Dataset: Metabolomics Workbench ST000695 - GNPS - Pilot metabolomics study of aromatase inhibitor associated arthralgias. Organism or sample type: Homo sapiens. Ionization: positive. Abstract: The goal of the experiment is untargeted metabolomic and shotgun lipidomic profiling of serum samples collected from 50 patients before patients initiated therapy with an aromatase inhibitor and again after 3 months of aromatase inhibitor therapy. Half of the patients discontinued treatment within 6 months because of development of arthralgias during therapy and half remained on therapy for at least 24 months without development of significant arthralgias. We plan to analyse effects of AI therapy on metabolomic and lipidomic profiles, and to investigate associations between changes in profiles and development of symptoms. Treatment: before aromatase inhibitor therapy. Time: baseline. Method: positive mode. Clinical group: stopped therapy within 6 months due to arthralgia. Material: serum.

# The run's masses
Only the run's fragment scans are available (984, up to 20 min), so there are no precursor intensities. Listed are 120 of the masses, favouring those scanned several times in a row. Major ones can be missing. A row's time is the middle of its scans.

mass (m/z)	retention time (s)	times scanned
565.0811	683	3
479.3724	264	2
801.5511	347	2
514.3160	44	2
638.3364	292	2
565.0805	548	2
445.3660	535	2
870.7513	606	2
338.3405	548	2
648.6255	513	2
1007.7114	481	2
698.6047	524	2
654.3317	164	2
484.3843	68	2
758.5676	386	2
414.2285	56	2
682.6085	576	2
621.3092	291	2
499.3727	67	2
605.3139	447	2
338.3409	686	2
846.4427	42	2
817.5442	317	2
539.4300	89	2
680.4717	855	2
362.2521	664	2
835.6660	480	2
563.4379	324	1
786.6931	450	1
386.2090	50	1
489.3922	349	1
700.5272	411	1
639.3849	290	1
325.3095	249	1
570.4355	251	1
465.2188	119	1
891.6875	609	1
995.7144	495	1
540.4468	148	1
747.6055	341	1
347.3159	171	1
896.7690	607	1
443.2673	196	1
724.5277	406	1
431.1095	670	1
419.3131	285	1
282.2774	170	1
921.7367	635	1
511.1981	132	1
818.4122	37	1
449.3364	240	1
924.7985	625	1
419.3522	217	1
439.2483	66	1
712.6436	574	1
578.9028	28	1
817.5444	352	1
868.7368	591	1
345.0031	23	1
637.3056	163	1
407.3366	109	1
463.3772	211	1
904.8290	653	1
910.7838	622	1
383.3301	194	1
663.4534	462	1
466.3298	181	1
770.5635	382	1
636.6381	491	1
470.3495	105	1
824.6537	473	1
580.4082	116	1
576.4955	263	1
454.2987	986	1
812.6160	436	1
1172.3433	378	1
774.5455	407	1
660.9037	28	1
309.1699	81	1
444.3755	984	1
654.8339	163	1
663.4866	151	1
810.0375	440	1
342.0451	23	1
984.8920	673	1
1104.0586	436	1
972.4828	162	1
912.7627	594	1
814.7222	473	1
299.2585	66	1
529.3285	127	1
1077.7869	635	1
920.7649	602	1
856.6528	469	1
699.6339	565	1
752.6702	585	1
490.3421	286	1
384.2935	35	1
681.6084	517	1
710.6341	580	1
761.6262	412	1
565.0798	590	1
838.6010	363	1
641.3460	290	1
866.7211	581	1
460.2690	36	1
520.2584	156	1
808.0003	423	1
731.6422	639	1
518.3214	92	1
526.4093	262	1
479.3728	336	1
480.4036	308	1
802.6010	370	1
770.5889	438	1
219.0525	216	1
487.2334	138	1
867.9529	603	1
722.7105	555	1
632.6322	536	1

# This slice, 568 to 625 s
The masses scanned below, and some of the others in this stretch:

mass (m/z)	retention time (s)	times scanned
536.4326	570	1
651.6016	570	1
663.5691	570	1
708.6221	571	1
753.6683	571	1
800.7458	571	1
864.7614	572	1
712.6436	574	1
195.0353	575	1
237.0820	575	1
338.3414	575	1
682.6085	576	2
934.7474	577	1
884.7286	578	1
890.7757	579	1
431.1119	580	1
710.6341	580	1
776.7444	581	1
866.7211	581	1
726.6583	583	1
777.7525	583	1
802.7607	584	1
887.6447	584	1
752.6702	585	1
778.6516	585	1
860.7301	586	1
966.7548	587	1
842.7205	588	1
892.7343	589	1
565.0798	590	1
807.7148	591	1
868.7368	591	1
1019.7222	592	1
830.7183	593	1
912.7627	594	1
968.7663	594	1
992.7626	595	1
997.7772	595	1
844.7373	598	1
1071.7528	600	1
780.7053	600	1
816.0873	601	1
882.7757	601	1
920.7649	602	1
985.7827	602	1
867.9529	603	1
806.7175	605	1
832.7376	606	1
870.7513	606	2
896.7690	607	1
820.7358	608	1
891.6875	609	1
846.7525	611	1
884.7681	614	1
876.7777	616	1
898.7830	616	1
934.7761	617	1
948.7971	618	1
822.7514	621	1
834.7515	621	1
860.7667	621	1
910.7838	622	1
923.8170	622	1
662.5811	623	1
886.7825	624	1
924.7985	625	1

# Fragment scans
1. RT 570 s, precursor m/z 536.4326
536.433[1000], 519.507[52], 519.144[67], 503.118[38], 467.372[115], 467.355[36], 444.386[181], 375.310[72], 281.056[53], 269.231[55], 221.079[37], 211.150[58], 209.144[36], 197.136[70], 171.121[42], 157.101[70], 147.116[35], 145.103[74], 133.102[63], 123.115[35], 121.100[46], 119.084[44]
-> By mass alone: 157.101 C12H13+, 133.102 C10H13+. No confident formula. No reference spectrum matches.

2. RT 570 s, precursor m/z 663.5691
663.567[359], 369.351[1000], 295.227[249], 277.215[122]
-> Ion C45H75O3+, likely [M+H]+ of C45H74O3; structure open. (p = 1.00). Likely class: Steroids and steroid derivatives.
Fragment ions: m/z 663.567 precursor; m/z 369.351 C27H45+; m/z 295.227 C18H31O3+; m/z 277.215 C18H29O2+
Chance of each structure for C45H74O3 [M+H]+: CCCCCc1oc(CCCCCCC(=O)OC2CCC3(C)C(=CCC4C3CCC3(C)C(C(C)CCCC(C)C)CCC43)C2)c(C)c1C 0.14; none of these 0.86

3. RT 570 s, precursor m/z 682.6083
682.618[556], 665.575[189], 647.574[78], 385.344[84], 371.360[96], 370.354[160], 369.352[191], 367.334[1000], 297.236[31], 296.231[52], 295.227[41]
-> Probably CE 18:2;O, C45H76O3, as [M+NH4]+. (p = 0.76).
Fragment ions: m/z 682.618 precursor; m/z 647.574 C45H75O2+ loss of H2O + NH3; m/z 385.344 C27H45O+; m/z 369.352 C27H45+; m/z 367.334 C27H43+; m/z 295.227 C18H31O3+

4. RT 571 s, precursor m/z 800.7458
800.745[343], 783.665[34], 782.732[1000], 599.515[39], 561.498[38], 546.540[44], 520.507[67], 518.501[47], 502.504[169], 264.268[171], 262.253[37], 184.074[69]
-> Ion formula probably C52H98NO4+. This scan alone may not settle the call.

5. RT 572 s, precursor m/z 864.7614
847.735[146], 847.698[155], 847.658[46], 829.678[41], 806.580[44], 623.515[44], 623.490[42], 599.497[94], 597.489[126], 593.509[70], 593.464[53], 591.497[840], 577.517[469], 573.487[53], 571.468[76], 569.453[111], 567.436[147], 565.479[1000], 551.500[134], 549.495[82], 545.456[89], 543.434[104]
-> Ion formula probably C53H102NO7+.
Fragment ions: m/z 847.735 C53H99O7+ loss of NH3; m/z 623.490 C37H67O7+; m/z 591.497 C37H67O5+; m/z 577.517 C37H69O4+; m/z 565.479 C35H65O5+; m/z 551.500 C35H67O4+

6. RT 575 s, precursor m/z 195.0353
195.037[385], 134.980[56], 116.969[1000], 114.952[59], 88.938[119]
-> Likely inorganic or metal-containing ion. (p = 0.80)

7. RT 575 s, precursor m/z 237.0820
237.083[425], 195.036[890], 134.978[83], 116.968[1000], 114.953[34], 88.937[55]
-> Likely inorganic or metal-containing ion. (p = 0.93)

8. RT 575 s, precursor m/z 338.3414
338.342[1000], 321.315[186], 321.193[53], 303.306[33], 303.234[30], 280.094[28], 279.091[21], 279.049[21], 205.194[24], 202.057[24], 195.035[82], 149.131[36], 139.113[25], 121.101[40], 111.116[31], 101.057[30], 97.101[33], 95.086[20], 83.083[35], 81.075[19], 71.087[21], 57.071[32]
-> Composition C22H44NO+; not identified further.

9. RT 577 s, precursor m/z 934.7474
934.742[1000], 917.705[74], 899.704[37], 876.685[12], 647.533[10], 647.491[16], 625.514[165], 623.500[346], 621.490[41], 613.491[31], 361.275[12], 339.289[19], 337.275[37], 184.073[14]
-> Ion formula probably C59H100NO7+.
Fragment ions: m/z 934.742 precursor; m/z 647.491 C39H67O7+; m/z 623.500 C41H67O4+; m/z 621.490 C41H65O4+; m/z 339.289 C21H39O3+; m/z 337.275 C21H37O3+

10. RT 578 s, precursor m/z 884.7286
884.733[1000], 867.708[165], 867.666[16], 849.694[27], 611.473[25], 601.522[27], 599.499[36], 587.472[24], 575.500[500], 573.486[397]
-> Ion formula probably C55H98NO7+.
Fragment ions: m/z 884.733 precursor; m/z 867.708 C55H95O7+ loss of NH3; m/z 849.694 C55H93O6+ loss of H2O + NH3; m/z 601.522 C39H69O4+; m/z 599.499 C39H67O4+; m/z 575.500 C37H67O4+; m/z 573.486 C37H65O4+

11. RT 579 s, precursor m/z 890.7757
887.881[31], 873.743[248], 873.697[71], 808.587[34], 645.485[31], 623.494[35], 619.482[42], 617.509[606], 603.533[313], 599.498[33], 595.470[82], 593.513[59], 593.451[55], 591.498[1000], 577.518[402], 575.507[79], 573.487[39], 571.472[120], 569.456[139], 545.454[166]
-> Ion C55H104NO7+, likely [M+NH4]+ of C55H100O7; structure open. (p = 0.99). Likely class: Glycerolipids.
Fragment ions: m/z 603.533 C39H71O4+; m/z 593.513 C37H69O5+; m/z 591.498 C37H67O5+; m/z 577.518 C37H69O4+; m/z 575.507 C37H67O4+; m/z 545.454 C35H61O4+

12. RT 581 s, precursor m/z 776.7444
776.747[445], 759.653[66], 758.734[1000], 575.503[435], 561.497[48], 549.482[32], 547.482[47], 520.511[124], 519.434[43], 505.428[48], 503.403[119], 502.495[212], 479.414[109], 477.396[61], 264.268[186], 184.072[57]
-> Tentatively CCCCCCCCCCCCCC=CC(O)C(COC(=O)CCCCCCCCCCCCCCC)NC(=O)CCCCCCCCCCCCCCC or a related isomer (C50H97NO4, [M+H]+). (p = 0.66). Likely class: Fatty Acyls.
Fragment ions: m/z 776.747 precursor; m/z 758.734 C50H96NO3+ loss of H2O; m/z 520.511 C34H66NO2+; m/z 502.495 C34H64NO+; m/z 264.268 C18H34N+

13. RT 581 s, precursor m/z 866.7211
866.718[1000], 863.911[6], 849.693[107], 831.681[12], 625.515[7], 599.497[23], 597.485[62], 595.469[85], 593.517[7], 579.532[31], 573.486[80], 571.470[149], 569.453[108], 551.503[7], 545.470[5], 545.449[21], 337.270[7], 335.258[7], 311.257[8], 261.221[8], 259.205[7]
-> triacylglycerol; TG 52:7; C55H92O6; [M+NH4]+.
Fragment ions: m/z 866.718 precursor; m/z 849.693 C55H93O6+ loss of NH3; m/z 831.681 C55H91O5+ loss of H2O + NH3; m/z 625.515 C41H69O4+; m/z 597.485 C39H65O4+; m/z 595.469 C39H63O4+; m/z 579.532 C37H71O4+; m/z 573.486 C37H65O4+; m/z 571.470 C37H63O4+; m/z 569.453 C37H61O4+; m/z 551.503 C35H67O4+; m/z 335.258 C21H35O3+; m/z 311.257 C19H35O3+; m/z 261.221 C18H29O+; m/z 259.205 C18H27O+

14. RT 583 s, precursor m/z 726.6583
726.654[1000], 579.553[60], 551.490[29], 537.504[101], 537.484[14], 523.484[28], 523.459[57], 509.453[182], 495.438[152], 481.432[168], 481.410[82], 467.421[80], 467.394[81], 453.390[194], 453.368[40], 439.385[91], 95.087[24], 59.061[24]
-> The ion is best explained as C44H88NO6+.
Fragment ions: m/z 726.654 precursor; m/z 579.553 C41H71O+; m/z 537.484 C34H65O4+; m/z 509.453 C32H61O4+; m/z 495.438 C31H59O4+; m/z 95.087 C7H11+

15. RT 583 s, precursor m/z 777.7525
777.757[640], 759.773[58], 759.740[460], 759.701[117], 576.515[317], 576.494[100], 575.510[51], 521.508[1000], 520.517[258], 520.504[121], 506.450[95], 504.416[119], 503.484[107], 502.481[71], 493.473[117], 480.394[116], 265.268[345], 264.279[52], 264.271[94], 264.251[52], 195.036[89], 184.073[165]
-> Ion formula probably C50H98NO4+. The selected precursor is its M+1 isotope peak.

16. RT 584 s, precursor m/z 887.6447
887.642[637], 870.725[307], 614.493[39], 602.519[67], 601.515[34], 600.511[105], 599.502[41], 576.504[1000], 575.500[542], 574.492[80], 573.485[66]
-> Elutes with scan 13, and together they fit one molecule, C55H92O6, as [M+NH4]+ there and [M+K]+ here. That would make the ion C55H92KO6+.
Fragment ions: m/z 887.642 precursor; m/z 600.511 C39H68O4+•; m/z 599.502 C39H67O4+; m/z 576.504 C39H69K+•; m/z 573.485 C37H65O4+

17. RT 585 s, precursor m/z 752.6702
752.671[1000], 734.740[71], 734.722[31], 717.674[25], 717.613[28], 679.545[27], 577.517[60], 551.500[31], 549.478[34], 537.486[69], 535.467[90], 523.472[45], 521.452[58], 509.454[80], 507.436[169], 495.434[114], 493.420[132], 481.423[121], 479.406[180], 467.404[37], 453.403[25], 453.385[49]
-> triacylglycerol; TG 43:1; C46H86O6; [M+NH4]+.
Fragment ions: m/z 752.671 precursor; m/z 577.517 C37H69O4+; m/z 551.500 C35H67O4+; m/z 549.478 C34H63NO4+•; m/z 537.486 C34H65O4+; m/z 523.472 C33H63O4+; m/z 509.454 C32H61O4+; m/z 481.423 C30H57O4+; m/z 479.406 C30H55O4+

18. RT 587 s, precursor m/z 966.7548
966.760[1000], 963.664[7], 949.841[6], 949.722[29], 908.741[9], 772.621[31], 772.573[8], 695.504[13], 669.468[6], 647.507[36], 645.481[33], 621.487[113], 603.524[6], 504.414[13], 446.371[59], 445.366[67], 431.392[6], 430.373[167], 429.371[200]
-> Ion C63H100NO6+, likely [M+NH4]+ of C63H96O6; structure open. (p = 0.79). Likely class: Glycerolipids.
Fragment ions: m/z 966.760 precursor; m/z 949.722 C63H97O6+ loss of NH3; m/z 772.621 C51H82NO4+; m/z 695.504 C47H67O4+; m/z 621.487 C41H65O4+; m/z 445.366 C29H49O3+; m/z 429.371 C29H49O2+

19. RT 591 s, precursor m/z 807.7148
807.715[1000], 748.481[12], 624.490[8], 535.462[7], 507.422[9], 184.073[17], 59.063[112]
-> Ion formula probably C49H95N2O6+. Another ion of the same compound would help confirm this.

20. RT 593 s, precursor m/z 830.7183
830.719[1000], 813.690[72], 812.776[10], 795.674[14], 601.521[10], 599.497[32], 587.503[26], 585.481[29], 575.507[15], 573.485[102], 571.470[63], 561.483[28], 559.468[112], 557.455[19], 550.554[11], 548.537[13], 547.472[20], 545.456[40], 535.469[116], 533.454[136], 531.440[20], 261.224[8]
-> Composition C52H96NO6+; not identified further. (p = 0.99). Likely class: Glycerolipids.
Fragment ions: m/z 830.719 precursor; m/z 601.521 C39H69O4+; m/z 587.503 C38H67O4+; m/z 575.507 C37H67O4+; m/z 573.485 C37H65O4+; m/z 571.470 C37H63O4+; m/z 557.455 C36H61O4+; m/z 550.554 C36H72NO2+; m/z 548.537 C36H70NO2+; m/z 547.472 C35H63O4+; m/z 545.456 C35H61O4+; m/z 535.469 C34H63O4+; m/z 533.454 C34H61O4+; m/z 531.440 C34H59O4+

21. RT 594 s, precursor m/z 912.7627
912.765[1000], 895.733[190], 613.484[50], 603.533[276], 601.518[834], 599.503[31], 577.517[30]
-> Ion formula probably C57H102NO7+.
Fragment ions: m/z 912.765 precursor; m/z 895.733 C57H99O7+ loss of NH3; m/z 613.484 C39H65O5+; m/z 603.533 C39H71O4+; m/z 601.518 C39H69O4+

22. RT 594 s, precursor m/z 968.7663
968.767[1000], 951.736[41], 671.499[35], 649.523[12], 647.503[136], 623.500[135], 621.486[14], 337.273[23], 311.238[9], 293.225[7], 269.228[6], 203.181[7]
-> Composition C63H102NO6+; not identified further. (p = 1.00). Likely class: Glycerolipids.
Fragment ions: m/z 968.767 precursor; m/z 671.499 C45H67O4+; m/z 647.503 C43H67O4+; m/z 623.500 C41H67O4+; m/z 621.486 C41H65O4+; m/z 337.273 C21H37O3+; m/z 311.238 C22H31O+; m/z 293.225 C22H29+; m/z 269.228 C20H29+

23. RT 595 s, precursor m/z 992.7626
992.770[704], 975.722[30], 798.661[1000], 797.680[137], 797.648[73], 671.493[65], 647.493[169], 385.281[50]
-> Ion formula probably C65H102NO6+. (p = 0.62).
Fragment ions: m/z 992.770 precursor; m/z 797.680 C55H89O3+; m/z 797.648 C54H85O4+; m/z 647.493 C42H65NO4+•

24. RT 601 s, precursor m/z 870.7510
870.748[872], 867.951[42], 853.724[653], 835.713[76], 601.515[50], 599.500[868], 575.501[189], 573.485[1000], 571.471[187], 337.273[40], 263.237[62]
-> Lipid: TG 52:5 (C55H96O6, [M+NH4]+).
Fragment ions: m/z 870.748 precursor; m/z 853.724 C55H97O6+ loss of NH3; m/z 835.713 C55H95O5+ loss of H2O + NH3; m/z 601.515 C39H69O4+; m/z 599.500 C39H67O4+; m/z 575.501 C37H67O4+; m/z 573.485 C37H65O4+; m/z 571.471 C37H63O4+; m/z 263.237 C18H31O+

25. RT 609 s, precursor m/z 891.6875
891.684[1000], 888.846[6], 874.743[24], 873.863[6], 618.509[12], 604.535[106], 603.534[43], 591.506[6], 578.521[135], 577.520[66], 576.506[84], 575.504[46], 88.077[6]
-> Comes out with scan 24, and together they fit one molecule, C55H96O6, as [M+NH4]+ there and [M+K]+ here. That would make the ion C55H96KO6+.
Fragment ions: m/z 891.684 precursor; m/z 604.535 C41H73K+•; m/z 603.534 C39H71O4+; m/z 578.521 C39H71K+•; m/z 577.520 C37H69O4+; m/z 576.506 C39H69K+•; m/z 575.504 C37H67O4+

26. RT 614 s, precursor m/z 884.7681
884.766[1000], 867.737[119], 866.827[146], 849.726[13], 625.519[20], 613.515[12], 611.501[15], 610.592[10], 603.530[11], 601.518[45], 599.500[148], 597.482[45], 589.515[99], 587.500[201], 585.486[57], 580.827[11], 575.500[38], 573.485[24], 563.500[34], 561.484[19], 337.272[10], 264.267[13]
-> Lipid: TG 53:5 (C56H98O6, [M+NH4]+).
Fragment ions: m/z 884.766 precursor; m/z 867.737 C56H99O6+ loss of NH3; m/z 625.519 C41H69O4+; m/z 613.515 C40H69O4+; m/z 611.501 C40H67O4+; m/z 610.592 C42H76NO+; m/z 601.518 C39H69O4+; m/z 599.500 C39H67O4+; m/z 589.515 C38H69O4+; m/z 587.500 C38H67O4+; m/z 585.486 C38H65O4+; m/z 575.500 C37H67O4+; m/z 573.485 C37H65O4+; m/z 563.500 C36H67O4+; m/z 561.484 C36H65O4+; m/z 337.272 C21H37O3+; m/z 264.267 C18H34N+

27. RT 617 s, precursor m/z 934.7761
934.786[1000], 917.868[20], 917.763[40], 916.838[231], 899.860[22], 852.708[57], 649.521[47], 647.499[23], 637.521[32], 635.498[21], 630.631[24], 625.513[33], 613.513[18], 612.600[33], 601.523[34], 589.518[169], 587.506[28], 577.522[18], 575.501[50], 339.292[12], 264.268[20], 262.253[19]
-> Composition C60H104NO6+; not identified further. (p = 0.99). Likely class: Glycerolipids.
Fragment ions: m/z 934.786 precursor; m/z 917.763 C60H101O6+ loss of NH3; m/z 852.708 C54H94NO6+ loss of C6H10; m/z 649.521 C43H69O4+; m/z 647.499 C43H67O4+; m/z 637.521 C42H69O4+; m/z 589.518 C38H69O4+; m/z 587.506 C38H67O4+; m/z 575.501 C37H67O4+; m/z 264.268 C18H34N+; m/z 262.253 C18H32N+

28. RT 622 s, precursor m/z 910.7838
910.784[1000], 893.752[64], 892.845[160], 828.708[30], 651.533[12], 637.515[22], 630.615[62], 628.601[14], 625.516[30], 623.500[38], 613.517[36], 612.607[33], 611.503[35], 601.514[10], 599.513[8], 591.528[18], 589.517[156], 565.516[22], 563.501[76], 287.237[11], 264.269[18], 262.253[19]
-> Composition C58H104NO6+; not identified further. (p = 0.99). Likely class: Glycerolipids.
Fragment ions: m/z 910.784 precursor; m/z 828.708 C52H94NO6+ loss of C6H10; m/z 651.533 C43H71O4+; m/z 637.515 C42H69O4+; m/z 630.615 C42H80NO2+; m/z 628.601 C42H78NO2+; m/z 625.516 C41H69O4+; m/z 623.500 C41H67O4+; m/z 613.517 C40H69O4+; m/z 612.607 C42H78NO+; m/z 611.503 C40H67O4+; m/z 589.517 C38H69O4+; m/z 565.516 C36H69O4+; m/z 563.501 C36H67O4+; m/z 287.237 C20H31O+; m/z 264.269 C18H34N+; m/z 262.253 C18H32N+

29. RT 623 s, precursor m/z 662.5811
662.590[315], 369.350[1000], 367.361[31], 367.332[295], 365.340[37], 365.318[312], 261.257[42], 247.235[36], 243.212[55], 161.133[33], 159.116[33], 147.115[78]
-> A weak lead: CE 18:4, C45H72O2, [M+NH4]+. (p = 0.66).
Fragment ions: m/z 662.590 precursor; m/z 369.350 C27H45+; m/z 365.318 C27H41+; m/z 261.257 C19H33+; m/z 243.212 C18H27+

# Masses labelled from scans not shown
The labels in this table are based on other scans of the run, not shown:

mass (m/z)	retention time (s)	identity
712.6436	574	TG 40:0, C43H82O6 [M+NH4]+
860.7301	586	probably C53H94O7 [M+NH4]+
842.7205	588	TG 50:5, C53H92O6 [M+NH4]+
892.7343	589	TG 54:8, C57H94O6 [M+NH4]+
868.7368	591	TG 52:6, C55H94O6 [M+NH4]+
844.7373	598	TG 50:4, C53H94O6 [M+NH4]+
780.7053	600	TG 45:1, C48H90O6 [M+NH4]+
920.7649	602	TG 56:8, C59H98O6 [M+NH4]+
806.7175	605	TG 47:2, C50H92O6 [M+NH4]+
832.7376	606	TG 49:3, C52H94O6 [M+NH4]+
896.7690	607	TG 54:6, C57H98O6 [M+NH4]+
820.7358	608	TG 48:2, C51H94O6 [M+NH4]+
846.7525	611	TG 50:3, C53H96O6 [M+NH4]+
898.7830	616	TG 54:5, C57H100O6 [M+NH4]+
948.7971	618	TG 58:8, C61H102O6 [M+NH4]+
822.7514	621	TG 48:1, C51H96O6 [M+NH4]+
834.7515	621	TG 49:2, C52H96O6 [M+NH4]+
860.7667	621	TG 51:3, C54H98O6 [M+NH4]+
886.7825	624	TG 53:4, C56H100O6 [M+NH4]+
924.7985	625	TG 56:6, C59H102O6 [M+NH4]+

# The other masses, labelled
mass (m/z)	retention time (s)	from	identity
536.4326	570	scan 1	unlabelled
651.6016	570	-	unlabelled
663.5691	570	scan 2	probably C45H74O3 [M+H]+
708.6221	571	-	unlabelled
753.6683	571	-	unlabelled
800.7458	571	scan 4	tentatively C52H98NO4+
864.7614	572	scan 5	tentatively C53H102NO7+
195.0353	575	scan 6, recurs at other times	probably an inorganic or metal-containing ion (perhaps background, or a peak's tail)
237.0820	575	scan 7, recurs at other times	probably an inorganic or metal-containing ion (perhaps background, or a peak's tail)
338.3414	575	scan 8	probably C22H44NO+
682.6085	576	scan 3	likely CE 18:2;O, C45H76O3 [M+NH4]+
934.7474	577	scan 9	tentatively C59H100NO7+
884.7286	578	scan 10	tentatively C55H98NO7+
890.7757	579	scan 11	probably C55H100O7 [M+NH4]+
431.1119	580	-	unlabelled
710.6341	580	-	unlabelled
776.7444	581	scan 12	tentatively CCCCCCCCCCCCCC=CC(O)C(COC(=O)CCCCCCCCCCCCCCC)NC(=O)CCCCCCCCCCCCCCC or an isomer, C50H97NO4 [M+H]+
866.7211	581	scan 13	TG 52:7, C55H92O6 [M+NH4]+
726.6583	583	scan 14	C44H88NO6+
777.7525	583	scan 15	perhaps an isotope peak of C50H98NO4+
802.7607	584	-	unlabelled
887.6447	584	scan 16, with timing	probably [M+K]+ of the molecule that gives 866.7211 (TG 52:7)
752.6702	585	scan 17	TG 43:1, C46H86O6 [M+NH4]+
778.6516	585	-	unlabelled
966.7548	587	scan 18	probably C63H96O6 [M+NH4]+
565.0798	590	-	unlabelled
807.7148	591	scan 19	tentatively C49H95N2O6+
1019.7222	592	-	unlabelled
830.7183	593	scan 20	C52H96NO6+
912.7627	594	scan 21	tentatively C57H102NO7+
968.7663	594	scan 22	C63H102NO6+
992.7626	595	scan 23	tentatively C65H102NO6+
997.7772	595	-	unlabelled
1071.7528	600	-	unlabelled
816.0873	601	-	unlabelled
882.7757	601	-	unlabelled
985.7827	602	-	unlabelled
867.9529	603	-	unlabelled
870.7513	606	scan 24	TG 52:5, C55H96O6 [M+NH4]+
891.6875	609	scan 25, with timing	probably [M+K]+ of the molecule that gives 870.7513 (TG 52:5)
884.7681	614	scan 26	TG 53:5, C56H98O6 [M+NH4]+
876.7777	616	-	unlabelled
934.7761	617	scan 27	C60H104NO6+
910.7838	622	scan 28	C58H104NO6+
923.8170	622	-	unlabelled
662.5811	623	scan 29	tentatively CE 18:4, C45H72O2 [M+NH4]+

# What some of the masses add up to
- At 581 s, 2 masses probably come from one molecule, TG 52:7 (C55H92O6): 866.7211 [M+NH4]+ and 887.6447 [M+K]+.
- At 606 s, 2 masses probably come from one molecule, TG 52:5 (C55H96O6): 870.7513 [M+NH4]+ and 891.6875 [M+K]+.